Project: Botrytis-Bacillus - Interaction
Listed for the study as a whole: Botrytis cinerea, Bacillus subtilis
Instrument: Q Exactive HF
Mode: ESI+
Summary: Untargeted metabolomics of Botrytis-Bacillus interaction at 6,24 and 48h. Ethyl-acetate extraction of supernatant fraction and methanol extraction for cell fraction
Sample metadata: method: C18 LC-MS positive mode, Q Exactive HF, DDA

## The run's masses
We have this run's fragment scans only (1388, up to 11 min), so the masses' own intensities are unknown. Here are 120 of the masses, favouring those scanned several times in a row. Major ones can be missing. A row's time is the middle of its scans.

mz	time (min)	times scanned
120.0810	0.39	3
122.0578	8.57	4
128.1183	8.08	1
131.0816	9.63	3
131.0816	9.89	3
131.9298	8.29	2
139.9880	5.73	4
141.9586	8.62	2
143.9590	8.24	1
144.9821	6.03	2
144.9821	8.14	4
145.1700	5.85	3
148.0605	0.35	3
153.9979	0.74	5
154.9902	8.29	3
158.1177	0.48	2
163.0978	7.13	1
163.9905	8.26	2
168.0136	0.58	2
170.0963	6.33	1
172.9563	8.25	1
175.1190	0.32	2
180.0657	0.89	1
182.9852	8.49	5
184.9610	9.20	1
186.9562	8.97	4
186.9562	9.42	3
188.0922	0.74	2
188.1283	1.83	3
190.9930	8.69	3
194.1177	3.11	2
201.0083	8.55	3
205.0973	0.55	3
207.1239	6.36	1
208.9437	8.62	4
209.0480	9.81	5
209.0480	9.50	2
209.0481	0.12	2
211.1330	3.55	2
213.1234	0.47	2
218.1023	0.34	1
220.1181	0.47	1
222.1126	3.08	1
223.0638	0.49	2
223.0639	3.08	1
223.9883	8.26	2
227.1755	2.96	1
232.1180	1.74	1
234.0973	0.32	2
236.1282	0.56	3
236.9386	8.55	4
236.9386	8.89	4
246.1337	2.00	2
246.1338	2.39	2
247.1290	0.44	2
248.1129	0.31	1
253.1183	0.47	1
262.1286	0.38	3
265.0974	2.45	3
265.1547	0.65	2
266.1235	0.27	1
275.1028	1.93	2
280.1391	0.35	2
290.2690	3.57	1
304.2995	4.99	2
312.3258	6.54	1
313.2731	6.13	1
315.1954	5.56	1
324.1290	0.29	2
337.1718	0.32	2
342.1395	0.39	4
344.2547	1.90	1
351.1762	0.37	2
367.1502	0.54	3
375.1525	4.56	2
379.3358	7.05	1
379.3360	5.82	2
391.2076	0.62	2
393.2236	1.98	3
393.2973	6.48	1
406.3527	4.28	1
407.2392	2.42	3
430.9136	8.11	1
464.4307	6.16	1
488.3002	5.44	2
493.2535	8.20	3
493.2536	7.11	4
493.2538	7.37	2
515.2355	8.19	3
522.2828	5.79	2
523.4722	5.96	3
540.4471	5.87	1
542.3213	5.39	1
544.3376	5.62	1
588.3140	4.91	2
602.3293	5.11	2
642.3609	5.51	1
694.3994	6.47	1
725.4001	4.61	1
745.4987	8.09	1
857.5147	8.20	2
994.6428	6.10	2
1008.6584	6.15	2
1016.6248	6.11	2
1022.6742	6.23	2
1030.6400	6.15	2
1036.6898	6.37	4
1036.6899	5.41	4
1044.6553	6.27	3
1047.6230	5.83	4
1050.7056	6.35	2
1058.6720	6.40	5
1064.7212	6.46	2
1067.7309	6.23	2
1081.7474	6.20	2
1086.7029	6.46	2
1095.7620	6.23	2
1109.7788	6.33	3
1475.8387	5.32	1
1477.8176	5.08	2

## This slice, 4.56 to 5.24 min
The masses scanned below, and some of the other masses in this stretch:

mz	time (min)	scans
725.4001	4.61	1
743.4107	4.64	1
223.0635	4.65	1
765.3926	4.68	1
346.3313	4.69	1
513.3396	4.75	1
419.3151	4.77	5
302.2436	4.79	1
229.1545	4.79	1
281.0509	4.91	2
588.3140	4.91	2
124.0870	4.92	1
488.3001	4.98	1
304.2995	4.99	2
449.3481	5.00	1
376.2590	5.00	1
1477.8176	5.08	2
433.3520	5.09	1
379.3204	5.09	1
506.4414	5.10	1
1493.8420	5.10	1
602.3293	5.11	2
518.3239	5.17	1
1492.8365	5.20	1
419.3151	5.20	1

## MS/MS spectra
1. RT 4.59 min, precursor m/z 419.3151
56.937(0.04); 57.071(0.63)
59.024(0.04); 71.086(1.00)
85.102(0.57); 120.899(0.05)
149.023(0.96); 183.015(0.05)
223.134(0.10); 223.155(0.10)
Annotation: C26H43O4+; most likely C26H42O4 as [M+H]+. No structure assigned. Estimated probability 0.97.
Peak assignments: 223.134 C13H19O3+; 149.023 C8H5O3+; 85.102 C6H13+; 71.086 C5H11+; 57.071 C4H9+

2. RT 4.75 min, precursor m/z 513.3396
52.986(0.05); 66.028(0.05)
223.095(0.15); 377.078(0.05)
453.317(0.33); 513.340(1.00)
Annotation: Best ion formula, uncertain: C26H50NaO8+. This scan alone may not settle the call.

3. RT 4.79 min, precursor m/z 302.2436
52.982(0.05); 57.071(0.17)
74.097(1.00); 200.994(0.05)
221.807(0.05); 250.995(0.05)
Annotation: By mass alone: 74.097 C4H12N+. Formula candidates: C15H32N3O3+, score 0.12. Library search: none.

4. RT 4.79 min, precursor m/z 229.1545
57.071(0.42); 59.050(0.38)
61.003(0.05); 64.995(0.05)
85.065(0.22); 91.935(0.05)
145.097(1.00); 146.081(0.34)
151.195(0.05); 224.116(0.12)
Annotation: C11H21N2O3+; most likely C11H20N2O3 as [M+H]+. No structure assigned. Estimated probability 0.71.
Chance of each structure for C11H20N2O3 [M+H]+: 0.35 Oximoaspergillimide, CC(C)CC(=O)NC(=O)C(CC(C)C)=NO; 0.65 other
Peak assignments: 146.081 C6H12NO3+; 145.097 C6H13N2O2+; 85.065 C5H9O+; 59.050 C3H7O+; 57.071 C4H9+

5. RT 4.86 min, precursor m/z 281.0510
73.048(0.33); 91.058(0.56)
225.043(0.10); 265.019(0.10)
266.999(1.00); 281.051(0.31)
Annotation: Reads as siloxane background ion. Estimated probability 0.95.

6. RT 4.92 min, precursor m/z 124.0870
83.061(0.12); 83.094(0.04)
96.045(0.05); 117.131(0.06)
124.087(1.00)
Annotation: Composition C6H10N3+; not identified further.

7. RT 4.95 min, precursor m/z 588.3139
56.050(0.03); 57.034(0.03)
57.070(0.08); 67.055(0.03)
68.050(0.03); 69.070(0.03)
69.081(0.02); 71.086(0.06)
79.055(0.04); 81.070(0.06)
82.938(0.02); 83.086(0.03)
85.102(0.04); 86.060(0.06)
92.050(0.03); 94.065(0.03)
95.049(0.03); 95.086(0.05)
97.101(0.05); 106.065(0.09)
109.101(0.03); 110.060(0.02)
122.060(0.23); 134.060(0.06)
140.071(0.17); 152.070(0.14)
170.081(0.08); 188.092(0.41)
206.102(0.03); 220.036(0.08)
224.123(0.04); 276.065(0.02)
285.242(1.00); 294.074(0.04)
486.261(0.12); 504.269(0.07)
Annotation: Best ion formula, uncertain: C25H51NO12P+. Estimated probability 0.50.
Peak assignments: 486.261 C24H41NO7P+; 294.074 C10H17NO7P+; 285.242 C17H33O3+; 188.092 C8H14NO4+; 170.081 C8H12NO3+; 152.070 C8H10NO2+; 140.071 C7H10NO2+; 134.060 C8H8NO+; 122.060 C7H8NO+; 106.065 C7H8N+; 97.101 C7H13+; 95.086 C7H11+; 86.060 C4H8NO+; 85.102 C6H13+; 81.070 C6H9+; 79.055 C6H7+; 71.086 C5H11+; 57.070 C4H9+

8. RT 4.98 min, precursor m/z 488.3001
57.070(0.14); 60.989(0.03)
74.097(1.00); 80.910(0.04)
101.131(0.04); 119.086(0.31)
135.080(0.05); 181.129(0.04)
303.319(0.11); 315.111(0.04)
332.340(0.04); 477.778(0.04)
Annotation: By mass alone: 119.086 C9H11+, 74.097 C4H12N+, 57.070 C4H9+. No formula scored well. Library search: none.

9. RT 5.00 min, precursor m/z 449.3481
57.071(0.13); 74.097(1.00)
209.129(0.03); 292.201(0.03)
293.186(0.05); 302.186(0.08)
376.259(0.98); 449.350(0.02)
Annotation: By mass alone: 74.097 C4H12N+, 57.071 C4H9+. Formula candidates: C25H45N4O3+, score 0.28. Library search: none.

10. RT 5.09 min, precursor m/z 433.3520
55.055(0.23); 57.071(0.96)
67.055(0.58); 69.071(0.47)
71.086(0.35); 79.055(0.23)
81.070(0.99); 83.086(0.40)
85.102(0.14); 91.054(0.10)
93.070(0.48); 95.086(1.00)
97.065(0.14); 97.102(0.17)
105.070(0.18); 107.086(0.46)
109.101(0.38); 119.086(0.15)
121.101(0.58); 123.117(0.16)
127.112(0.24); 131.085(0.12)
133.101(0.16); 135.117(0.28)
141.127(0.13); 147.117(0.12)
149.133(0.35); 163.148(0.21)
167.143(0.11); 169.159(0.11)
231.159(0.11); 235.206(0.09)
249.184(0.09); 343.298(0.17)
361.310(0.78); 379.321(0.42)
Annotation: C24H49O6+; most likely C24H48O6 as [M+H]+. No structure assigned. Estimated probability 0.76.
Chance of each structure for C24H48O6 [M+H]+: 0.06 CCCCCCCC(O)C(O)CCC(O)C(O)CCCCCCCCCCC(=O)O (in silico); 0.04 Tetrasclerol F, CCCCCCCCCC(O)C(O)CCC(O)C(O)CCCCCCCCC(=O)O; 0.90 other
Peak assignments: 379.321 C24H43O3+; 361.310 C24H41O2+; 235.206 C16H27O+; 231.159 C12H23O4+; 169.159 C11H21O+; 167.143 C11H19O+; 163.148 C12H19+; 149.133 C11H17+; 147.117 C11H15+; 141.127 C9H17O+; 135.117 C10H15+; 133.101 C10H13+; 131.085 C10H11+; 127.112 C8H15O+; 123.117 C9H15+; 121.101 C9H13+; 119.086 C9H11+; 109.101 C8H13+; 107.086 C8H11+; 105.070 C8H9+; 97.102 C7H13+; 97.065 C6H9O+; 95.086 C7H11+; 93.070 C7H9+; 91.054 C7H7+; 85.102 C6H13+; 83.086 C6H11+; 81.070 C6H9+; 79.055 C6H7+; 71.086 C5H11+; 69.071 C5H9+; 67.055 C5H7+; 57.071 C4H9+; 55.055 C4H7+

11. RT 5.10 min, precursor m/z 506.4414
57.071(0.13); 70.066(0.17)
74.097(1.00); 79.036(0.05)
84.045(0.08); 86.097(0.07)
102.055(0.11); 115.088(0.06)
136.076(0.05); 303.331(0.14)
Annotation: By mass alone: 136.076 C8H10NO+, 102.055 C4H8NO2+, 86.097 C5H12N+, 84.045 C4H6NO+, 74.097 C4H12N+, 70.066 C4H8N+. Commonly read as 70.066 (proline immonium), though other structures fit. Formula candidates: C28H60NO6+, score 0.78. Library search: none.

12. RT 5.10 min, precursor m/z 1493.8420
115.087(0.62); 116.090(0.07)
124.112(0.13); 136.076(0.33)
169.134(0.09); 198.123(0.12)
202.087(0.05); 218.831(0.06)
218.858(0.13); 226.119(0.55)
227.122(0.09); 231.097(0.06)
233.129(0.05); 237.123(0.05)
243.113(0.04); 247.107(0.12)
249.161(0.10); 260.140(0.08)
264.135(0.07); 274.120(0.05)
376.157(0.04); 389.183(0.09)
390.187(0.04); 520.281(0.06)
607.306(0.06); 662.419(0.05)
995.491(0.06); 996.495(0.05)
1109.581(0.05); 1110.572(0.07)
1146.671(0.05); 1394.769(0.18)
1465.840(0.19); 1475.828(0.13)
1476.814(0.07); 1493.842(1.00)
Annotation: Tentatively CCCCCCCCCCCCCCCC(O)CC(=O)NC(CCC(=O)O)C(=O)NC(CCCN)C(=O)NC1Cc2ccc(cc2)OC(=O)C(C(C)CC)NC(=O)C(Cc2ccc(O)cc2)NC(=O)C(CCC(N)=O)NC(=O)C2CCCN2C(=O)C(C)NC(=O)C(CCC(=O)O)NC(=O)C(C(C)O)NC1=O or a related isomer (C74H114N12O20, [M+H]+). Estimated probability 0.52. Class: Peptidomimetics. The selected precursor is its M+2 isotope peak.

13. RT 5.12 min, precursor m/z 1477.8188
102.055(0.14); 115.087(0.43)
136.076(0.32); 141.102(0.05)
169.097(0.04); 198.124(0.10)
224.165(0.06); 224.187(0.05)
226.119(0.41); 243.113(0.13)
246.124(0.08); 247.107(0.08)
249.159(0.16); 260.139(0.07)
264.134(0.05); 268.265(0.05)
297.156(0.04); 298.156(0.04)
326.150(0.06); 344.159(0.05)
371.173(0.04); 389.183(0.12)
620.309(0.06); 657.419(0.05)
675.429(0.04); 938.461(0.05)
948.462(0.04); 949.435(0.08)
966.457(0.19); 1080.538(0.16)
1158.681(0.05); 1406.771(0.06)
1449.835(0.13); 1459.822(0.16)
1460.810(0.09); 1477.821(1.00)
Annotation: C73H113N12O20+; most likely C73H112N12O20 as [M+H]+. No structure assigned. Estimated probability 0.97. Class: Peptidomimetics.
Chance of each structure for C73H112N12O20 [M+H]+: 0.18 CCC(C)CCCCCCCCCCC(O)CC(=O)NC(CCC(=O)O)C(=O)NC(CCCN)C(=O)NC1Cc2ccc(cc2)OC(=O)C(C(C)CC)NC(=O)C(Cc2ccc(O)cc2)NC(=O)C(CCC(N)=O)NC(=O)C2CCCN2C(=O)C(C)NC(=O)C(CCC(=O)O)NC(=O)C(C(C)O)NC1=O; 0.07 CCCCCCCCCCCCCCC(O)CC(=O)NC(CCC(=O)O)C(=O)NC(CCCN)C(=O)NC1Cc2ccc(cc2)OC(=O)C(C(C)CC)NC(=O)C(Cc2ccc(O)cc2)NC(=O)C(CCC(N)=O)NC(=O)C2CCCN2C(=O)C(C)NC(=O)C(CCC(=O)O)NC(=O)C(C(C)O)NC1=O; 0.04 CCCCCCCCCCCC(C)CCC(O)C(=O)NC(CCC(=O)O)C(=O)NC(CCCN)C(=O)NC1Cc2ccc(cc2)OC(=O)C(C(C)CC)NC(=O)C(Cc2ccc(O)cc2)NC(=O)C(CCC(N)=O)NC(=O)C2CCCN2C(=O)C(C)NC(=O)C(CCC(=O)O)NC(=O)C(C(C)O)NC1=O; 0.03 CCC(C)C1NC(=O)C(Cc2ccc(O)cc2)NC(=O)C(CCC(N)=O)NC(=O)C2CCCN2C(=O)C(C)NC(=O)C(CCC(=O)O)NC(=O)C(C(C)O)NC(=O)C(NC(=O)C(CCCN)NC(=O)C(CCC(=O)O)NC(=O)CC(O)CCCCCCCCCCCC(C)C)Cc2ccc(cc2)OC1=O (in silico); 0.03 SNA-60-367-4, CCC1NC(=O)C(CCC(=O)O)NC(=O)C(C(C)O)NC(=O)C(NC(=O)C(CCCN)NC(=O)C(CCC(=O)O)NC(=O)CC(O)CCCCCCCCCCC(C)C)Cc2ccc(cc2)OC(=O)C(C(C)CC)NC(=O)C(Cc2ccc(O)cc2)NC(=O)C(CCC(N)=O)NC(=O)C2CCCN2C1=O; 0.65 other
Peak assignments: 1477.821 precursor; 1406.771 C71H108N9O20+; 344.159 C14H18N9O2+; 326.150 C18H20N3O3+; 298.156 C17H20N3O2+; 268.265 C17H34NO+; 264.134 C11H16N6O2+•; 260.139 C14H18N3O2+; 249.159 C14H21N2O2+; 247.107 C13H15N2O3+; 246.124 C13H16N3O2+; 243.113 C14H15N2O2+; 226.119 C10H16N3O3+; 224.187 C11H22N5+; 224.165 C13H22NO2+; 198.124 C9H16N3O2+; 169.097 C8H13N2O2+; 141.102 C7H13N2O+; 136.076 C8H10NO+; 115.087 C5H11N2O+; 102.055 C4H8NO2+

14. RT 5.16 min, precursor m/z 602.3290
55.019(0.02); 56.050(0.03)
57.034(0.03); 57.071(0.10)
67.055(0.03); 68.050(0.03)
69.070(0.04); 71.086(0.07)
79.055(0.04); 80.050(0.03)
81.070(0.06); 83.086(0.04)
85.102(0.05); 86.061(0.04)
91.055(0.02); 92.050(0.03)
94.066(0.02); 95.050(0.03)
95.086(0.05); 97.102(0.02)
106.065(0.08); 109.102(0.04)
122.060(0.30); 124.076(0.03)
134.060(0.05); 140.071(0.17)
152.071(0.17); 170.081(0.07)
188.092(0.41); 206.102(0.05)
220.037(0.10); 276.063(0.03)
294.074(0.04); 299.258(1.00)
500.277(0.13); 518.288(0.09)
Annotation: By mass alone: 170.081 C8H12NO3+, 152.071 C8H10NO2+, 140.071 C7H10NO2+, 122.060 C7H8NO+, 106.065 C7H8N+, 95.086 C7H11+, 81.070 C6H9+, 71.086 C5H11+, 57.071 C4H9+. Formula candidates: C28H48N3O11+, score 0.30. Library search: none.

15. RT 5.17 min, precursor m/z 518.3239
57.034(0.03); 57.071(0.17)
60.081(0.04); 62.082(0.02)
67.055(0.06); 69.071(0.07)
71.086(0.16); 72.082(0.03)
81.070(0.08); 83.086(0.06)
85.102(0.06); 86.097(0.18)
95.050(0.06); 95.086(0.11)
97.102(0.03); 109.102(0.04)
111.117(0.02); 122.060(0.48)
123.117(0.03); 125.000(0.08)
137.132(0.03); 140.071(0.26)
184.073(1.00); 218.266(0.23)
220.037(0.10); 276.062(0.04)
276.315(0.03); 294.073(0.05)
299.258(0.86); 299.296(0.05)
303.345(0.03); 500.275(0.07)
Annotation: C26H49NO7P+; most likely C26H48NO7P as [M+H]+. No structure assigned. Estimated probability 0.81.
Peak assignments: 299.296 C19H39O2+; 299.258 C18H35O3+; 294.073 C10H17NO7P+; 220.037 C7H11NO5P+; 184.073 C5H15NO4P+; 140.071 C7H10NO2+; 125.000 C2H6O4P+; 122.060 C7H8NO+; 109.102 C8H13+; 95.086 C7H11+; 95.050 C6H7O+; 86.097 C5H12N+; 85.102 C6H13+; 83.086 C6H11+; 81.070 C6H9+; 71.086 C5H11+; 69.071 C5H9+; 67.055 C5H7+; 60.081 C3H10N+; 57.071 C4H9+

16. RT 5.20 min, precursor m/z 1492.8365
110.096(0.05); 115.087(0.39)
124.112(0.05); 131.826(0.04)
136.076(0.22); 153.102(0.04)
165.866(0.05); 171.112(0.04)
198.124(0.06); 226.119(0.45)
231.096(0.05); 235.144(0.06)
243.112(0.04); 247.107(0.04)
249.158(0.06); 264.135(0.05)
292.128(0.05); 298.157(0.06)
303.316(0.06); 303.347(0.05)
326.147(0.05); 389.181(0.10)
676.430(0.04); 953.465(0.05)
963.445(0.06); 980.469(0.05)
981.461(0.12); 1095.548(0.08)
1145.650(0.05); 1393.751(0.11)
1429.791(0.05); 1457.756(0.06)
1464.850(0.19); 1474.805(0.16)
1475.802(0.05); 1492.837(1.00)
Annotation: Tentatively SNA-60-367-8, CCCCCCCCCCCCCCC(O)CC(=O)NC(CCC(=O)O)C(=O)NC(CCCN)C(=O)NC1Cc2ccc(cc2)OC(=O)C(C(C)C)NC(=O)C(Cc2ccc(O)cc2)NC(=O)C(CCC(N)=O)NC(=O)C2CCCN2C(=O)C(C(C)C)NC(=O)C(CCC(=O)O)NC(=O)C(C(C)O)NC1=O or a related isomer (C74H114N12O20, [M+H]+). Estimated probability 0.52. Class: Peptidomimetics. The selected precursor is its M+1 isotope peak.

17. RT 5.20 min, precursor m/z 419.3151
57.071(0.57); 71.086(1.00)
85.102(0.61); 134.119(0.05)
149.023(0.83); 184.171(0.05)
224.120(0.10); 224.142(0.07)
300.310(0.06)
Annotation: C26H43O4+; most likely C26H42O4 as [M+H]+. No structure assigned. Estimated probability 0.97. Class: Benzene and substituted derivatives.
Peak assignments: 224.120 C16H16O+•; 149.023 C8H5O3+; 85.102 C6H13+; 71.086 C5H11+; 57.071 C4H9+

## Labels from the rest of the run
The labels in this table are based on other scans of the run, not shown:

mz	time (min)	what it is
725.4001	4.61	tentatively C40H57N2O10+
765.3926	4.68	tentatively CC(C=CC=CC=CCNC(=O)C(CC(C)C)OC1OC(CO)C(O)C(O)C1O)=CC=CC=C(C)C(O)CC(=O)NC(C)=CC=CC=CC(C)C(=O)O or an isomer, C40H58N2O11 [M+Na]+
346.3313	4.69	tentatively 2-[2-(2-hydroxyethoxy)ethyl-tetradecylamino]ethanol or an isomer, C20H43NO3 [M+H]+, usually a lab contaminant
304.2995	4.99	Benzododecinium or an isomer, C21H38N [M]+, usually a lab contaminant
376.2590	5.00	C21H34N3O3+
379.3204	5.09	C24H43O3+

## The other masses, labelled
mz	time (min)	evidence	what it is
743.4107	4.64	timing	probably [M+H]+ of the molecule that gives 765.3926 (C40H58N2O11)
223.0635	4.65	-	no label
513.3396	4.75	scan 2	tentatively C26H50NaO8+
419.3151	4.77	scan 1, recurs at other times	probably C26H42O4 [M+H]+ (perhaps background, or a peak's tail)
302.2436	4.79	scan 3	no label
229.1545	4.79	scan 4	probably C11H20N2O3 [M+H]+
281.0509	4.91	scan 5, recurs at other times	probably a siloxane background ion (perhaps background, or a peak's tail)
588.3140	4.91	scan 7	tentatively C25H51NO12P+
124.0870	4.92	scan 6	probably C6H10N3+
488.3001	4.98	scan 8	no label
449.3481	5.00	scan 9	no label
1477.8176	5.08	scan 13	probably C73H112N12O20 [M+H]+
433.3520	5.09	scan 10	probably C24H48O6 [M+H]+
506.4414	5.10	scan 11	no label
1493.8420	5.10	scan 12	perhaps an isotope peak of C74H115N12O20+
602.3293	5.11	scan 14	no label
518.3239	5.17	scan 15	probably C26H48NO7P [M+H]+
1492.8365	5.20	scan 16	perhaps an isotope peak of C74H115N12O20+
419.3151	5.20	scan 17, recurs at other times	probably C26H42O4 [M+H]+ (perhaps background, or a peak's tail)

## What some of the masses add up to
- At 4.68 min, 2 masses probably come from one molecule, tentatively CC(C=CC=CC=CCNC(=O)C(CC(C)C)OC1OC(CO)C(O)C(O)C1O)=CC=CC=C(C)C(O)CC(=O)NC(C)=CC=CC=CC(C)C(=O)O or an isomer (C40H58N2O11): 765.3926 [M+Na]+ and 743.4107 [M+H]+.